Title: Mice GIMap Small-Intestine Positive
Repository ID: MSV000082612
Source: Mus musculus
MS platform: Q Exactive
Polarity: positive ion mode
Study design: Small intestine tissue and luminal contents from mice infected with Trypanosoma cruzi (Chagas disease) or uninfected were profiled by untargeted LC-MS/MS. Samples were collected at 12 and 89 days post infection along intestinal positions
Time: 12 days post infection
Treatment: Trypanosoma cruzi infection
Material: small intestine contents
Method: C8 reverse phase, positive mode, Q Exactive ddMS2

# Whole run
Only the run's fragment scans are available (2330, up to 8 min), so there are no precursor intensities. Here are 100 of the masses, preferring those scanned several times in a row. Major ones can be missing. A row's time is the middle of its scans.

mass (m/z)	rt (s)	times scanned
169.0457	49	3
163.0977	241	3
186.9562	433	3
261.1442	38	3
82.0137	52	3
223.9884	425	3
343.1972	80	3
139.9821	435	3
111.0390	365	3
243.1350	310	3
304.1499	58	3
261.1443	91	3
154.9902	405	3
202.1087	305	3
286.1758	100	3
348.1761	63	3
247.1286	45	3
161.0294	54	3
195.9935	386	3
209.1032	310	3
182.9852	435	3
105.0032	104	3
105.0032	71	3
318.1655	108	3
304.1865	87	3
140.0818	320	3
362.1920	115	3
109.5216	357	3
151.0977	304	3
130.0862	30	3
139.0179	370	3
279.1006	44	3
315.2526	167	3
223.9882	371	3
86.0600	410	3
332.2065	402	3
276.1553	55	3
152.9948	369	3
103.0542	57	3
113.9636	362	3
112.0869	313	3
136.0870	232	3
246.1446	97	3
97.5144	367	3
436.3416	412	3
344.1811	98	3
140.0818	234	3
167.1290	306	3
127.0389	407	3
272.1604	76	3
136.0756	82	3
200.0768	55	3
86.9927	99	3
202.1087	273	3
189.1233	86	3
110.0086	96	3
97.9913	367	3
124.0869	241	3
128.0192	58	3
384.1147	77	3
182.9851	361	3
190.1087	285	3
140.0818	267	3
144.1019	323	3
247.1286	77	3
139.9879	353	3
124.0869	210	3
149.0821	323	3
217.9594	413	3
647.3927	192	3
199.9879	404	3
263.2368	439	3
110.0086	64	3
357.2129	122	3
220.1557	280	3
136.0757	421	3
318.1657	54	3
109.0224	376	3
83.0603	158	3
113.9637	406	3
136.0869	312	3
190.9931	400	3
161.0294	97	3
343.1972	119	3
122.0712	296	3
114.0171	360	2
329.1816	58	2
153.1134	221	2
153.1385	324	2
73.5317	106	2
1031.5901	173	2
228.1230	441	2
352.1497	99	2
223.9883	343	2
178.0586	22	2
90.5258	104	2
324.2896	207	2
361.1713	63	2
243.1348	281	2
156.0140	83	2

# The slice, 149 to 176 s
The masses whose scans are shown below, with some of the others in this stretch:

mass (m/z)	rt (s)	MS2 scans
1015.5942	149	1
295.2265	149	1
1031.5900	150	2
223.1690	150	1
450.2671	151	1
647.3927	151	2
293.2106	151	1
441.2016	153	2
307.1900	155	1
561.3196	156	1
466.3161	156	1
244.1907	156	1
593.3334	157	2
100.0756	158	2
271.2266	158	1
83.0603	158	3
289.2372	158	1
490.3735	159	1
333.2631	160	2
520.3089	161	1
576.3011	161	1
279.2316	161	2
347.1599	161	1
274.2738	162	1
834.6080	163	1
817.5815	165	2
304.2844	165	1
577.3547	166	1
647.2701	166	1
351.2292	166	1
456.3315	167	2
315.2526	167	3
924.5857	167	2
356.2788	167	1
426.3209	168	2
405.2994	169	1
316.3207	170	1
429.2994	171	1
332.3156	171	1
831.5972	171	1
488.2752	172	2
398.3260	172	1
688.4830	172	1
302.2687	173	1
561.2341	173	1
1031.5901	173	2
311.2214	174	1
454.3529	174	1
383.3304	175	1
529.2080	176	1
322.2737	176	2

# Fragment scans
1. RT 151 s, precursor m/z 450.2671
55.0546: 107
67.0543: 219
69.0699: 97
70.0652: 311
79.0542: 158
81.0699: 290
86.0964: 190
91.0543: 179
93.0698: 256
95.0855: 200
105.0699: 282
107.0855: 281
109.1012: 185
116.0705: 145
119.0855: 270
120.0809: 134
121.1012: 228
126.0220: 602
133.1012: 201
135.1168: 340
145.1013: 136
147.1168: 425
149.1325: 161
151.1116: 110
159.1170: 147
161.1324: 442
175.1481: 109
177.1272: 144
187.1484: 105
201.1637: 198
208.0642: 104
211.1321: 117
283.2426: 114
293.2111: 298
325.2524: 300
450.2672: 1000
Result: [M+H-2H2O]+ of C25H43NO6S; a weak lead is CC(CC(=O)NCCS(=O)(=O)O)C1CCC2C3C(O)CC4CC(O)CCC4(C)C3CCC12C or something close to it.
Annotated peaks: 55.0546 C4H7+ | 67.0543 C5H7+ | 69.0699 C5H9+ | 70.0652 C4H8N+ | 79.0542 C6H7+ | 81.0699 C6H9+ | 86.0964 C5H12N+ | 91.0543 C7H7+ | 93.0698 C7H9+ | 95.0855 C7H11+ | 105.0699 C8H9+ | 107.0855 C8H11+ | 109.1012 C8H13+ | 116.0705 C5H10NO2+ | 119.0855 C9H11+ | 120.0809 C8H10N+ | 121.1012 C9H13+ | 126.0220 C2H8NO3S+ | 133.1012 C10H13+ | 135.1168 C10H15+ | 145.1013 C11H13+ | 147.1168 C11H15+ | 149.1325 C11H17+ | 151.1116 C10H15O+ | 159.1170 C12H15+ | 161.1324 C12H17+ | 175.1481 C13H19+ | 177.1272 C12H17O+ | 187.1484 C14H19+ | 201.1637 C15H21+ | 208.0642 C7H14NO4S+ | 211.1321 C12H19O3+ | 283.2426 C21H31+ (C4H9NO4S lost) | 293.2111 C18H29O3+ (C7H11NOS lost) | 325.2524 C23H33O+ (C2H7NO3S lost) | 450.2672 precursor

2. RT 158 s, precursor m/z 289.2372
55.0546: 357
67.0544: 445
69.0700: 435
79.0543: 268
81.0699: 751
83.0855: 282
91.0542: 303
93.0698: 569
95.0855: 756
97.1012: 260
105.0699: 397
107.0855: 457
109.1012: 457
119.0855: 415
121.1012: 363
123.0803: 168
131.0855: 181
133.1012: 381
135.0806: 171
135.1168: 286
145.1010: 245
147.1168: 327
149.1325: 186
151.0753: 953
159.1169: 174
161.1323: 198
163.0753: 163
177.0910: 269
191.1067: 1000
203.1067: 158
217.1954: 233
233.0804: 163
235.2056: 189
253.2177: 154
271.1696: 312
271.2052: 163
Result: C16H33O4+; most likely C16H32O4 as [M+H]+. No structure assigned.
Candidates for C16H32O4 [M+H]+, with the chance of each: 10,16-dihydroxyhexadecanoic acid, O=C(O)CCCCCCCCC(O)CCCCCCO (0.07) | 6,16-dihydroxyhexadecanoic acid, O=C(O)CCCCC(O)CCCCCCCCCCO (0.04) | other (0.89)
Annotated peaks: 55.0546 C4H7+ | 67.0544 C5H7+ | 69.0700 C5H9+ | 79.0543 C6H7+ | 81.0699 C6H9+ | 83.0855 C6H11+ | 91.0542 C7H7+ | 93.0698 C7H9+ | 95.0855 C7H11+ | 97.1012 C7H13+ (C9H20O4 lost) | 105.0699 C8H9+ | 107.0855 C8H11+ | 109.1012 C8H13+ | 119.0855 C9H11+ | 121.1012 C9H13+ | 123.0803 C8H11O+ | 131.0855 C10H11+ | 133.1012 C10H13+ | 135.0806 C9H11O+ | 135.1168 C10H15+ | 145.1010 C11H13+ | 147.1168 C11H15+ | 149.1325 C11H17+ | 217.1954 C16H25+ | 235.2056 C16H27O+ (3 H2O lost)

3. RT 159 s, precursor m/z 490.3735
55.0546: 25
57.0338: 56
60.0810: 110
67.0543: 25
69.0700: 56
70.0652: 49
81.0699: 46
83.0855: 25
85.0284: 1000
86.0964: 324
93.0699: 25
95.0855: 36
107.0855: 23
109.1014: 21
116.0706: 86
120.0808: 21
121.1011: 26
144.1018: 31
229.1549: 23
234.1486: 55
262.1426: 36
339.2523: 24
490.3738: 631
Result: Ion formula probably C26H52NO7+. A better scan would help confirm this.
Annotated peaks: 57.0338 C3H5O+ | 60.0810 C3H10N+ | 69.0700 C5H9+ | 70.0652 C4H8N+ | 81.0699 C6H9+ | 85.0284 C4H5O2+ | 86.0964 C5H12N+ | 116.0706 C5H10NO2+ | 234.1486 C14H20NO2+ | 490.3738 precursor

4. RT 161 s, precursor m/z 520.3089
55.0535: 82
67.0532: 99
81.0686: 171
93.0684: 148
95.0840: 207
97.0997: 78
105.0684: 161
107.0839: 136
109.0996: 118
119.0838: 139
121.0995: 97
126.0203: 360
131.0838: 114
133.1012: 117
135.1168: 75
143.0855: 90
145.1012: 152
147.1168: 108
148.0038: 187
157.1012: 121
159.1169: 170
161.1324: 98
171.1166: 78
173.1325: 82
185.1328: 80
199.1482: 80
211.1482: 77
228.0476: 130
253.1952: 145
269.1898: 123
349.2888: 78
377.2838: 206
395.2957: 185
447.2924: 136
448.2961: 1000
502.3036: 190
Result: Small ions: 173.1325 C13H17+, 171.1166 C13H15+, 161.1324 C12H17+, 159.1169 C12H15+, 157.1012 C12H13+, 147.1168 C11H15+, 145.1012 C11H13+, 143.0855 C11H11+, 135.1168 C10H15+, 133.1012 C10H13+.

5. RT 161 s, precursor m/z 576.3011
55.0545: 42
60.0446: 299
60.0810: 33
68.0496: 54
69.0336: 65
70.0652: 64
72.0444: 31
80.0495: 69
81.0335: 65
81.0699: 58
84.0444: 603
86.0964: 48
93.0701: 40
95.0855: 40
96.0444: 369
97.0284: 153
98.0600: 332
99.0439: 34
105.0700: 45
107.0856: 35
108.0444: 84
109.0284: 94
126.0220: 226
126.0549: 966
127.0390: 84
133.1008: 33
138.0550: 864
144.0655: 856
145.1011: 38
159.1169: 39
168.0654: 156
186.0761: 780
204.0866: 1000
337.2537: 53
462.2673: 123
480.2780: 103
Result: Ion formula probably C27H46NO12+.
Annotated peaks: 55.0545 C4H7+ | 60.0446 C2H6NO+ | 68.0496 C4H6N+ | 69.0336 C4H5O+ | 70.0652 C4H8N+ | 80.0495 C5H6N+ | 81.0335 C5H5O+ | 81.0699 C6H9+ | 84.0444 C4H6NO+ | 86.0964 C5H12N+ | 95.0855 C7H11+ | 96.0444 C5H6NO+ | 97.0284 C5H5O2+ | 98.0600 C5H8NO+ | 105.0700 C8H9+ | 108.0444 C6H6NO+ | 109.0284 C6H5O2+ | 126.0549 C6H8NO2+ | 127.0390 C6H7O3+ | 138.0550 C7H8NO2+ | 144.0655 C6H10NO3+ | 168.0654 C8H10NO3+ | 186.0761 C8H12NO4+ | 204.0866 C8H14NO5+

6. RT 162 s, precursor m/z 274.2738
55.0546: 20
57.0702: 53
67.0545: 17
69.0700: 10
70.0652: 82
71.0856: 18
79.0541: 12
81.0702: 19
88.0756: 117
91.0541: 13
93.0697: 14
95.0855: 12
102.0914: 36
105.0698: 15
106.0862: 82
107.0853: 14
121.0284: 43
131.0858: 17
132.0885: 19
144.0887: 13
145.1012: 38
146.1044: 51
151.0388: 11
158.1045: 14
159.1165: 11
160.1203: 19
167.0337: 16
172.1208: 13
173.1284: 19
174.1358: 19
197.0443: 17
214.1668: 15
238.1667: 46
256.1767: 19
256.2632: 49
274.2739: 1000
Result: [M+H]+ of C16H35NO2; a weak lead is Lauryldiethanolamine, CCCCCCCCCCCCN(CCO)CCO or something close to it.
Annotated peaks: 55.0546 C4H7+ | 57.0702 C4H9+ | 67.0545 C5H7+ | 69.0700 C5H9+ | 70.0652 C4H8N+ | 71.0856 C5H11+ | 79.0541 C6H7+ | 81.0702 C6H9+ | 88.0756 C4H10NO+ (C12H26O lost) | 93.0697 C7H9+ | 95.0855 C7H11+ | 102.0914 C5H12NO+ (C11H24O lost) | 106.0862 C4H12NO2+ (C12H24 lost) | 107.0853 C8H11+ | 256.2632 C16H34NO+ (H2O lost) | 274.2739 precursor

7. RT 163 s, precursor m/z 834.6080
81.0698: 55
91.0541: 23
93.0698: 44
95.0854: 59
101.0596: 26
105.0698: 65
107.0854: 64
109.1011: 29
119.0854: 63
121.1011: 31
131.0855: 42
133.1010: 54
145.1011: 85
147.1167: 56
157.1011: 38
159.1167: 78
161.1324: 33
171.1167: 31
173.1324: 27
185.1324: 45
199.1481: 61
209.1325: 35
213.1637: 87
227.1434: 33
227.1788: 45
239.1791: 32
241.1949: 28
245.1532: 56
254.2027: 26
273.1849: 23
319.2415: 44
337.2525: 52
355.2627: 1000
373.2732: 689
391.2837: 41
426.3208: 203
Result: [2M+NH4]+ of C24H40O5; best candidate, uncertain: cholic acid, CC(CCC(=O)O)C1CCC2C3C(O)CC4CC(O)CCC4(C)C3CC(O)C12C. This ion alone may not settle the call.
Annotated peaks: 81.0698 C6H9+ | 93.0698 C7H9+ | 95.0854 C7H11+ | 105.0698 C8H9+ | 107.0854 C8H11+ | 119.0854 C9H11+ | 131.0855 C10H11+ | 133.1010 C10H13+ | 145.1011 C11H13+ | 147.1167 C11H15+ | 159.1167 C12H15+ | 185.1324 C14H17+ | 199.1481 C15H19+ | 213.1637 C16H21+ | 227.1788 C17H23+ | 245.1532 C16H21O2+ | 319.2415 C24H31+ | 337.2525 C24H33O+ | 355.2627 C24H35O2+ | 373.2732 C24H37O3+ | 391.2837 C24H39O4+ | 426.3208 C24H44NO5+

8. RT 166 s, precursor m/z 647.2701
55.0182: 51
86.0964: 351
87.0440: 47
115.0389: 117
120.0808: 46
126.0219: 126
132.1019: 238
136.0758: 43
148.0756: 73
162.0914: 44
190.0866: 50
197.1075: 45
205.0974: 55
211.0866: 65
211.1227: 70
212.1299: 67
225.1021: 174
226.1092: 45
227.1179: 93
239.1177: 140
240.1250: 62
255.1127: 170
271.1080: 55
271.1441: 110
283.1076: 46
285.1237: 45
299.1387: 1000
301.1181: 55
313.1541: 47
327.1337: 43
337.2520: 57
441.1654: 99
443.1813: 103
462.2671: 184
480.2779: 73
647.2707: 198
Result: Small ions: 132.1019 C6H14NO2+, 115.0389 C5H7O3+, 86.0964 C5H12N+, 55.0182 C3H3O+. Commonly read as 86.0964 (leucine or isoleucine immonium), though other structures fit.

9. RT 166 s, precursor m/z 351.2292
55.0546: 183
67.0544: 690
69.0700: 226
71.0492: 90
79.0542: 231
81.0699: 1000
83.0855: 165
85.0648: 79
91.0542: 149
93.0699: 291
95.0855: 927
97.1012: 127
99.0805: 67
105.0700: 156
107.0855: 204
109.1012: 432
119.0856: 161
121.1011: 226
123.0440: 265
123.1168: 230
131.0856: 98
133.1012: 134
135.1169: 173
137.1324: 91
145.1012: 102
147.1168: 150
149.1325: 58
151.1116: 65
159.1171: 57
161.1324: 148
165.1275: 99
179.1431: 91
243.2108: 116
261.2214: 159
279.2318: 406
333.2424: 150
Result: Small ions: 165.1275 C11H17O+, 161.1324 C12H17+, 159.1171 C12H15+, 151.1116 C10H15O+, 149.1325 C11H17+, 147.1168 C11H15+, 145.1012 C11H13+, 137.1324 C10H17+, 135.1169 C10H15+, 133.1012 C10H13+, 131.0856 C10H11+, 123.1168 C9H15+, 123.0440 C7H7O2+, 121.1011 C9H13+, 119.0856 C9H11+, 109.1012 C8H13+, 107.0855 C8H11+, 105.0700 C8H9+, 99.0805 C6H11O+, 97.1012 C7H13+, 95.0855 C7H11+, 93.0699 C7H9+, 91.0542 C7H7+, 85.0648 C5H9O+, 83.0855 C6H11+, 81.0699 C6H9+, 79.0542 C6H7+, 71.0492 C4H7O+, 69.0700 C5H9+, 67.0544 C5H7+, 55.0546 C4H7+. Tentative formulas, best first: C17H36O5P+, score 0.13.

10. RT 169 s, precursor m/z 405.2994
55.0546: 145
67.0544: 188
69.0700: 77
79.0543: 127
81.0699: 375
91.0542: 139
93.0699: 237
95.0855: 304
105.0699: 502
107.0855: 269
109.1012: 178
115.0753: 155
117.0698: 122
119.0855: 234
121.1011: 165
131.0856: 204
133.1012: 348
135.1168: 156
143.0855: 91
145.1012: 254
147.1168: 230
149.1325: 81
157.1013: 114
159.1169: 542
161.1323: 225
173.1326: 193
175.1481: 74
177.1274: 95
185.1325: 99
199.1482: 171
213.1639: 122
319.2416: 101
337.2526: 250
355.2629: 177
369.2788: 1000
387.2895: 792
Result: C25H40O4, [M+H]+: COC(=O)CCC(C)C1CCC2C3CC(=O)C4CC(O)CCC4(C)C3CCC12C or an isomer (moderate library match).
Annotated peaks: 81.0699 C6H9+ | 91.0542 C7H7+ | 93.0699 C7H9+ | 95.0855 C7H11+ | 105.0699 C8H9+ | 107.0855 C8H11+ | 109.1012 C8H13+ | 115.0753 C6H11O2+ | 119.0855 C9H11+ | 121.1011 C9H13+ | 131.0856 C10H11+ | 133.1012 C10H13+ | 135.1168 C10H15+ | 143.0855 C11H11+ | 145.1012 C11H13+ | 147.1168 C11H15+ | 149.1325 C11H17+ | 157.1013 C12H13+ | 159.1169 C12H15+ | 161.1323 C12H17+ | 173.1326 C13H17+ | 175.1481 C13H19+ | 177.1274 C12H17O+ | 185.1325 C14H17+ | 199.1482 C15H19+ | 213.1639 C16H21+ (C9H20O4 lost) | 319.2416 C24H31+ | 337.2526 C24H33O+ | 355.2629 C24H35O2+ | 369.2788 C25H37O2+ (2 H2O lost) | 387.2895 C25H39O3+ (H2O lost)

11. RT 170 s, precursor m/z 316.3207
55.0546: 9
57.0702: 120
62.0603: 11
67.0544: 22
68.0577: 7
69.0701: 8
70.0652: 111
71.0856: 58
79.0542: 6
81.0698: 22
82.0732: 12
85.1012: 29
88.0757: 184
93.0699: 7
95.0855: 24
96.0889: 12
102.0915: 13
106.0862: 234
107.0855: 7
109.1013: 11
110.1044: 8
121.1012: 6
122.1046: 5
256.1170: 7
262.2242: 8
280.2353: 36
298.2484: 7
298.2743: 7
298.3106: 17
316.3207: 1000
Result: The ion is C19H42NO2+.
Annotated peaks: 57.0702 C4H9+ | 67.0544 C5H7+ | 71.0856 C5H11+ | 81.0698 C6H9+ | 85.1012 C6H13+ | 95.0855 C7H11+ | 109.1013 C8H13+ | 298.3106 C19H40NO+ (H2O lost) | 316.3207 precursor

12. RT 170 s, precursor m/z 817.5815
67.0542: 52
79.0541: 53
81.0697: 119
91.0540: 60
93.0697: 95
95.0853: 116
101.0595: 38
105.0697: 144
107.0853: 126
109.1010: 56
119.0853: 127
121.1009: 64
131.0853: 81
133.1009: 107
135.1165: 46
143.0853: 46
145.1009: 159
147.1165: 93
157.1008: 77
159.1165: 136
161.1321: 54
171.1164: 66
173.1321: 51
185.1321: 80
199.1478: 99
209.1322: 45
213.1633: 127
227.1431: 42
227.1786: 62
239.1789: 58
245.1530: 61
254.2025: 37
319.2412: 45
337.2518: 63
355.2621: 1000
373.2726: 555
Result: Elutes with scan 7, and together they fit one molecule, C24H40O5, as [2M+NH4]+ there and [2M+H]+ here. The ion is then C48H81O10+.
Annotated peaks: 67.0542 C5H7+ | 79.0541 C6H7+ | 81.0697 C6H9+ | 91.0540 C7H7+ | 93.0697 C7H9+ | 95.0853 C7H11+ | 105.0697 C8H9+ | 107.0853 C8H11+ | 109.1010 C8H13+ | 119.0853 C9H11+ | 121.1009 C9H13+ | 131.0853 C10H11+ | 133.1009 C10H13+ | 135.1165 C10H15+ | 143.0853 C11H11+ | 145.1009 C11H13+ | 147.1165 C11H15+ | 157.1008 C12H13+ | 159.1165 C12H15+ | 161.1321 C12H17+ | 171.1164 C13H15+ | 173.1321 C13H17+ | 185.1321 C14H17+ | 199.1478 C15H19+ | 209.1322 C16H17+ | 213.1633 C16H21+ | 227.1431 C16H19O+ | 227.1786 C17H23+ | 239.1789 C18H23+ | 245.1530 C16H21O2+ | 319.2412 C24H31+ | 337.2518 C24H33O+ | 355.2621 C24H35O2+ | 373.2726 C24H37O3+

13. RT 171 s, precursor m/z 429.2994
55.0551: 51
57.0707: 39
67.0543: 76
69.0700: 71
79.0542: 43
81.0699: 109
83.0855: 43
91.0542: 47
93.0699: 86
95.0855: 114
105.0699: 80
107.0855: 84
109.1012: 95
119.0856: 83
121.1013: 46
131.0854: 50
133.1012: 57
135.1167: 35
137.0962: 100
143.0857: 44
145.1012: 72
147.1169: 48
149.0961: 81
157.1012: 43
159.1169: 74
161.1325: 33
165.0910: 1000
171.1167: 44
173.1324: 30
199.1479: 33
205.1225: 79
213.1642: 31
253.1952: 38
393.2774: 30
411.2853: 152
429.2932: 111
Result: The ion is C27H41O4+.
Annotated peaks: 55.0551 C4H7+ | 67.0543 C5H7+ | 69.0700 C5H9+ | 79.0542 C6H7+ | 81.0699 C6H9+ | 83.0855 C6H11+ | 91.0542 C7H7+ | 93.0699 C7H9+ | 95.0855 C7H11+ | 105.0699 C8H9+ | 107.0855 C8H11+ | 109.1012 C8H13+ | 119.0856 C9H11+ | 121.1013 C9H13+ | 131.0854 C10H11+ | 133.1012 C10H13+ | 137.0962 C9H13O+ | 143.0857 C11H11+ | 145.1012 C11H13+ | 147.1169 C11H15+ | 149.0961 C10H13O+ | 157.1012 C12H13+ | 159.1169 C12H15+ | 165.0910 C10H13O2+ | 171.1167 C13H15+ | 205.1225 C13H17O2+

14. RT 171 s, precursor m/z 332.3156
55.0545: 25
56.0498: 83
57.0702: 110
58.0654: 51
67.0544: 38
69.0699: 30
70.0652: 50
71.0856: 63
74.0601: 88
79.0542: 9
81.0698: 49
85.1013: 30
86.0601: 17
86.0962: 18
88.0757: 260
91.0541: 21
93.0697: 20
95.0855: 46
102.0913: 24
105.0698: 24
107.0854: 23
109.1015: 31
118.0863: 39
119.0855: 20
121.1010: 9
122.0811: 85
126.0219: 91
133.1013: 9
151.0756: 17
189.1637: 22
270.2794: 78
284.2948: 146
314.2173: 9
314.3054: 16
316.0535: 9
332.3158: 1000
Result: Ion formula probably C19H42NO3+.
Annotated peaks: 55.0545 C4H7+ | 56.0498 C3H6N+ | 57.0702 C4H9+ | 58.0654 C3H8N+ | 67.0544 C5H7+ | 69.0699 C5H9+ | 70.0652 C4H8N+ | 71.0856 C5H11+ | 74.0601 C3H8NO+ | 81.0698 C6H9+ | 85.1013 C6H13+ | 86.0601 C4H8NO+ | 86.0962 C5H12N+ | 88.0757 C4H10NO+ | 91.0541 C7H7+ | 93.0697 C7H9+ | 95.0855 C7H11+ | 102.0913 C5H12NO+ | 105.0698 C8H9+ | 107.0854 C8H11+ | 109.1015 C8H13+ | 118.0863 C5H12NO2+ | 119.0855 C9H11+ | 122.0811 C4H12NO3+ | 270.2794 C17H36NO+ (C2H6O2 lost) | 284.2948 C18H38NO+ (CH4O2 lost) | 314.3054 C19H40NO2+ (H2O lost) | 332.3158 precursor

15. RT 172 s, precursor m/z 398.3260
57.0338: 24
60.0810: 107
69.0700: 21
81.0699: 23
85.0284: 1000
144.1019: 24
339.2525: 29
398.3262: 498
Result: The ion is C23H44NO4+. Likely class: Fatty Acyls.
Annotated peaks: 60.0810 C3H10N+ | 85.0284 C4H5O2+ | 398.3262 precursor

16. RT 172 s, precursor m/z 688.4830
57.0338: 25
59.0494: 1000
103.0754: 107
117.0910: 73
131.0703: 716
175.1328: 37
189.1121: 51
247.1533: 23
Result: C33H70NO13+; most likely C33H66O13 as [M+NH4]+. No structure assigned. Likely class: Organooxygen compounds.
Candidates for C33H66O13 [M+NH4]+, with the chance of each: CC(O)COC(C)COC(C)COC(C)COC(C)COC(C)COC(C)COC(C)COC(C)COC(C)COC(C)C(=O)O (in silico) (0.10) | CC(O)COC(C)COC(C)COC(C)COC(C)COC(C)COC(C)COC(C)COC(C)COC(C)COCCC(=O)O (0.08) | other (0.82)
Annotated peaks: 59.0494 C3H7O+ | 103.0754 C5H11O2+ | 117.0910 C6H13O2+ | 131.0703 C6H11O3+ | 189.1121 C9H17O4+

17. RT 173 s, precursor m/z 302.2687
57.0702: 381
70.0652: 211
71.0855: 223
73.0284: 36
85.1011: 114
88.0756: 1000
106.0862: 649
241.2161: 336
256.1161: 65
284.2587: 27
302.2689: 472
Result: Level 3: related to the [M+H]+ ion of Lauryl diethanolamide, CCCCCCCCCCCC(=O)N(CCO)CCO, with +CH2 (+14.0157 Da). Formula C17H35NO3, [M+H]+. Suggests one more CH2 (methylated form or homolog). The scaffold is a hypothesis.
Annotated peaks: 57.0702 C4H9+ | 70.0652 C4H8N+ | 71.0855 C5H11+ | 73.0284 C3H5O2+ | 85.1011 C6H13+ | 88.0756 C4H10NO+ | 106.0862 C4H12NO2+ (C13H24O lost) | 241.2161 C15H29O2+ (C2H7NO lost) | 284.2587 C17H34NO2+ (H2O lost) | 302.2689 precursor

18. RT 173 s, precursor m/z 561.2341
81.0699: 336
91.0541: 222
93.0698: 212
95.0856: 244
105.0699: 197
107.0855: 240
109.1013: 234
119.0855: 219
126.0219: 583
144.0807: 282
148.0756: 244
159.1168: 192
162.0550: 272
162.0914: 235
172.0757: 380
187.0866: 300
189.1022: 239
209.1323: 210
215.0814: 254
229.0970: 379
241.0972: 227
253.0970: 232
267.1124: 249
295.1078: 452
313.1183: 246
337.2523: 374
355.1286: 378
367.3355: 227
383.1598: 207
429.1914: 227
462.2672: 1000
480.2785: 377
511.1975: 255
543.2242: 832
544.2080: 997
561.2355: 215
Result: Ion formula probably C30H33N4O7+.
Annotated peaks: 81.0699 C6H9+ | 91.0541 C7H7+ | 93.0698 C7H9+ | 95.0856 C7H11+ | 105.0699 C8H9+ | 107.0855 C8H11+ | 109.1013 C8H13+ | 119.0855 C9H11+ | 144.0807 C10H10N+ | 148.0756 C9H10NO+ | 159.1168 C12H15+ | 162.0550 C9H8NO2+ | 162.0914 C10H12NO+ | 172.0757 C11H10NO+ | 187.0866 C11H11N2O+ | 189.1022 C11H13N2O+ | 209.1323 C16H17+ | 215.0814 C12H11N2O2+ | 229.0970 C13H13N2O2+ | 241.0972 C14H13N2O2+ | 253.0970 C15H13N2O2+ | 267.1124 C16H15N2O2+ | 295.1078 C17H15N2O3+ | 313.1183 C17H17N2O4+ | 355.1286 C19H19N2O5+ | 383.1598 C21H23N2O5+ (C9H10N2O2 lost) | 511.1975 C29H27N4O5+ | 543.2242 C30H31N4O6+ (H2O lost) | 544.2080 C30H30N3O7+ (NH3 lost) | 561.2355 precursor

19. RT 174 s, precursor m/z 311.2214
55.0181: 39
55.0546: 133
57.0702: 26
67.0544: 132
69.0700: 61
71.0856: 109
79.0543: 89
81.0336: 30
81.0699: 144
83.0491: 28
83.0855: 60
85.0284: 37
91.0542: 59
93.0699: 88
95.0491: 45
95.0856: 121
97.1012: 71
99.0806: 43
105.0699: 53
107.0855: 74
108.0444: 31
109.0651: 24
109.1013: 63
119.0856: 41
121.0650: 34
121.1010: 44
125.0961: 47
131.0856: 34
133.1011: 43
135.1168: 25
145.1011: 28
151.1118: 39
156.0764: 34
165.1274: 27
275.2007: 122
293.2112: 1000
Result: The ion is C18H31O4+.
Annotated peaks: 55.0546 C4H7+ | 67.0544 C5H7+ | 69.0700 C5H9+ | 71.0856 C5H11+ | 79.0543 C6H7+ | 81.0699 C6H9+ | 83.0855 C6H11+ | 91.0542 C7H7+ | 93.0699 C7H9+ | 95.0491 C6H7O+ | 95.0856 C7H11+ | 97.1012 C7H13+ | 99.0806 C6H11O+ | 105.0699 C8H9+ | 107.0855 C8H11+ | 109.1013 C8H13+ | 119.0856 C9H11+ (C9H20O4 lost) | 121.1010 C9H13+ (C9H18O4 lost) | 125.0961 C8H13O+ (C10H18O3 lost) | 133.1011 C10H13+ (C8H18O4 lost) | 275.2007 C18H27O2+ (2 H2O lost) | 293.2112 C18H29O3+ (H2O lost)

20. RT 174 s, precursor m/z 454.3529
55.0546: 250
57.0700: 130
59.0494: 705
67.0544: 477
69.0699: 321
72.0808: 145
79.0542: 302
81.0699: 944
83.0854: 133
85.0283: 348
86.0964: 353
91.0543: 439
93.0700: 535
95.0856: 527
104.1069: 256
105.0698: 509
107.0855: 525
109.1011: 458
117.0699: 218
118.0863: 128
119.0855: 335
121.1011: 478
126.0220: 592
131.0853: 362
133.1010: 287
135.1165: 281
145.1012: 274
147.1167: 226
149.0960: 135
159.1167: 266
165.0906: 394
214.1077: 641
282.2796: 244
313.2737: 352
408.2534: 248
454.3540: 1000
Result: Ion formula probably C26H48NO5+. A better scan would help confirm this.
Annotated peaks: 55.0546 C4H7+ | 57.0700 C4H9+ | 59.0494 C3H7O+ | 67.0544 C5H7+ | 69.0699 C5H9+ | 72.0808 C4H10N+ | 79.0542 C6H7+ | 81.0699 C6H9+ | 83.0854 C6H11+ | 85.0283 C4H5O2+ | 86.0964 C5H12N+ | 91.0543 C7H7+ | 93.0700 C7H9+ | 95.0856 C7H11+ | 104.1069 C5H14NO+ | 105.0698 C8H9+ | 107.0855 C8H11+ | 109.1011 C8H13+ | 117.0699 C9H9+ | 118.0863 C5H12NO2+ | 119.0855 C9H11+ | 121.1011 C9H13+ | 131.0853 C10H11+ | 133.1010 C10H13+ | 135.1165 C10H15+ | 145.1012 C11H13+ | 147.1167 C11H15+ | 149.0960 C10H13O+ | 159.1167 C12H15+ | 165.0906 C10H13O2+ | 214.1077 C10H16NO4+ | 282.2796 C18H36NO+ (C8H12O4 lost) | 313.2737 C19H37O3+ (C7H11NO2 lost) | 454.3540 precursor

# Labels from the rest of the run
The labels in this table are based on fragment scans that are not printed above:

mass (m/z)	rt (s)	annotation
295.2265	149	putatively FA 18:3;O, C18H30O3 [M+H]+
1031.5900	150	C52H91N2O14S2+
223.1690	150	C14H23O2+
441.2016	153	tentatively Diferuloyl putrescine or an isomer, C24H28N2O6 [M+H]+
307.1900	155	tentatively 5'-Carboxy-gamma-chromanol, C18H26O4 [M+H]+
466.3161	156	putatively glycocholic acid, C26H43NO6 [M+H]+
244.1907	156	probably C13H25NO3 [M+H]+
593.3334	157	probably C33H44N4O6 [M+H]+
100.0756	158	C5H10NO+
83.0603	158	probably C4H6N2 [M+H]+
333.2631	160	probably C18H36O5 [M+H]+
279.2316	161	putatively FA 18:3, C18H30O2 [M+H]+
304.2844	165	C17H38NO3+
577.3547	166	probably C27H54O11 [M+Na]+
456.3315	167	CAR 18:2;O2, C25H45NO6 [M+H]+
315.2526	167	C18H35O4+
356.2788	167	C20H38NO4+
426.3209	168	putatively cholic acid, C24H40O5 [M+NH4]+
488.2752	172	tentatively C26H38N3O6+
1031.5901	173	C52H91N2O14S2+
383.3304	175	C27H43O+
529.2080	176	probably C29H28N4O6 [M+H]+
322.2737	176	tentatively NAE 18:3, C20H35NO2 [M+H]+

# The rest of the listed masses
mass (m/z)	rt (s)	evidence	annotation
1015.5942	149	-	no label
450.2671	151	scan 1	tentatively CC(CC(=O)NCCS(=O)(=O)O)C1CCC2C3C(O)CC4CC(O)CCC4(C)C3CCC12C or an isomer, C25H43NO6S [M+H-2H2O]+
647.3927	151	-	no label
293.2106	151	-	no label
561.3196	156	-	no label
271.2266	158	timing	probably [M+H-H2O]+ of the molecule that gives 289.2372 (C16H32O4)
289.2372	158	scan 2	probably C16H32O4 [M+H]+
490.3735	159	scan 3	tentatively C26H52NO7+
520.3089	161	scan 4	no label
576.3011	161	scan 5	tentatively C27H46NO12+
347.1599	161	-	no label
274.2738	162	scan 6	tentatively Lauryldiethanolamine or an isomer, C16H35NO2 [M+H]+, usually a lab contaminant
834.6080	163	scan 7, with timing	probably [2M+NH4]+ of the molecule that gives 426.3209 (putatively cholic acid)
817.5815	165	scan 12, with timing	probably [2M+H]+ of the molecule that gives 426.3209 (putatively cholic acid)
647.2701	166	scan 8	no label
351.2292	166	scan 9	no label
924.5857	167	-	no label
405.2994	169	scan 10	tentatively COC(=O)CCC(C)C1CCC2C3CC(=O)C4CC(O)CCC4(C)C3CCC12C or an isomer, C25H40O4 [M+H]+
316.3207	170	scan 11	C19H42NO2+
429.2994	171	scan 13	C27H41O4+
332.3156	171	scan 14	tentatively C19H42NO3+
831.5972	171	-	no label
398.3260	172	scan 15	C23H44NO4+
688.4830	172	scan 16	probably C33H66O13 [M+NH4]+
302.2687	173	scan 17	probably C17H35NO3 [M+H]+
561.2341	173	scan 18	tentatively C30H33N4O7+
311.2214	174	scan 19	C18H31O4+
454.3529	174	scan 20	tentatively C26H48NO5+

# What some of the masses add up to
- At 158 s, 2 masses probably come from one molecule, C16H32O4: 289.2372 [M+H]+ and 271.2266 [M+H-H2O]+.
- At 168 s, 3 masses probably come from one molecule, putatively cholic acid (C24H40O5): 426.3209 [M+NH4]+, 817.5815 [2M+H]+ and 834.6080 [2M+NH4]+.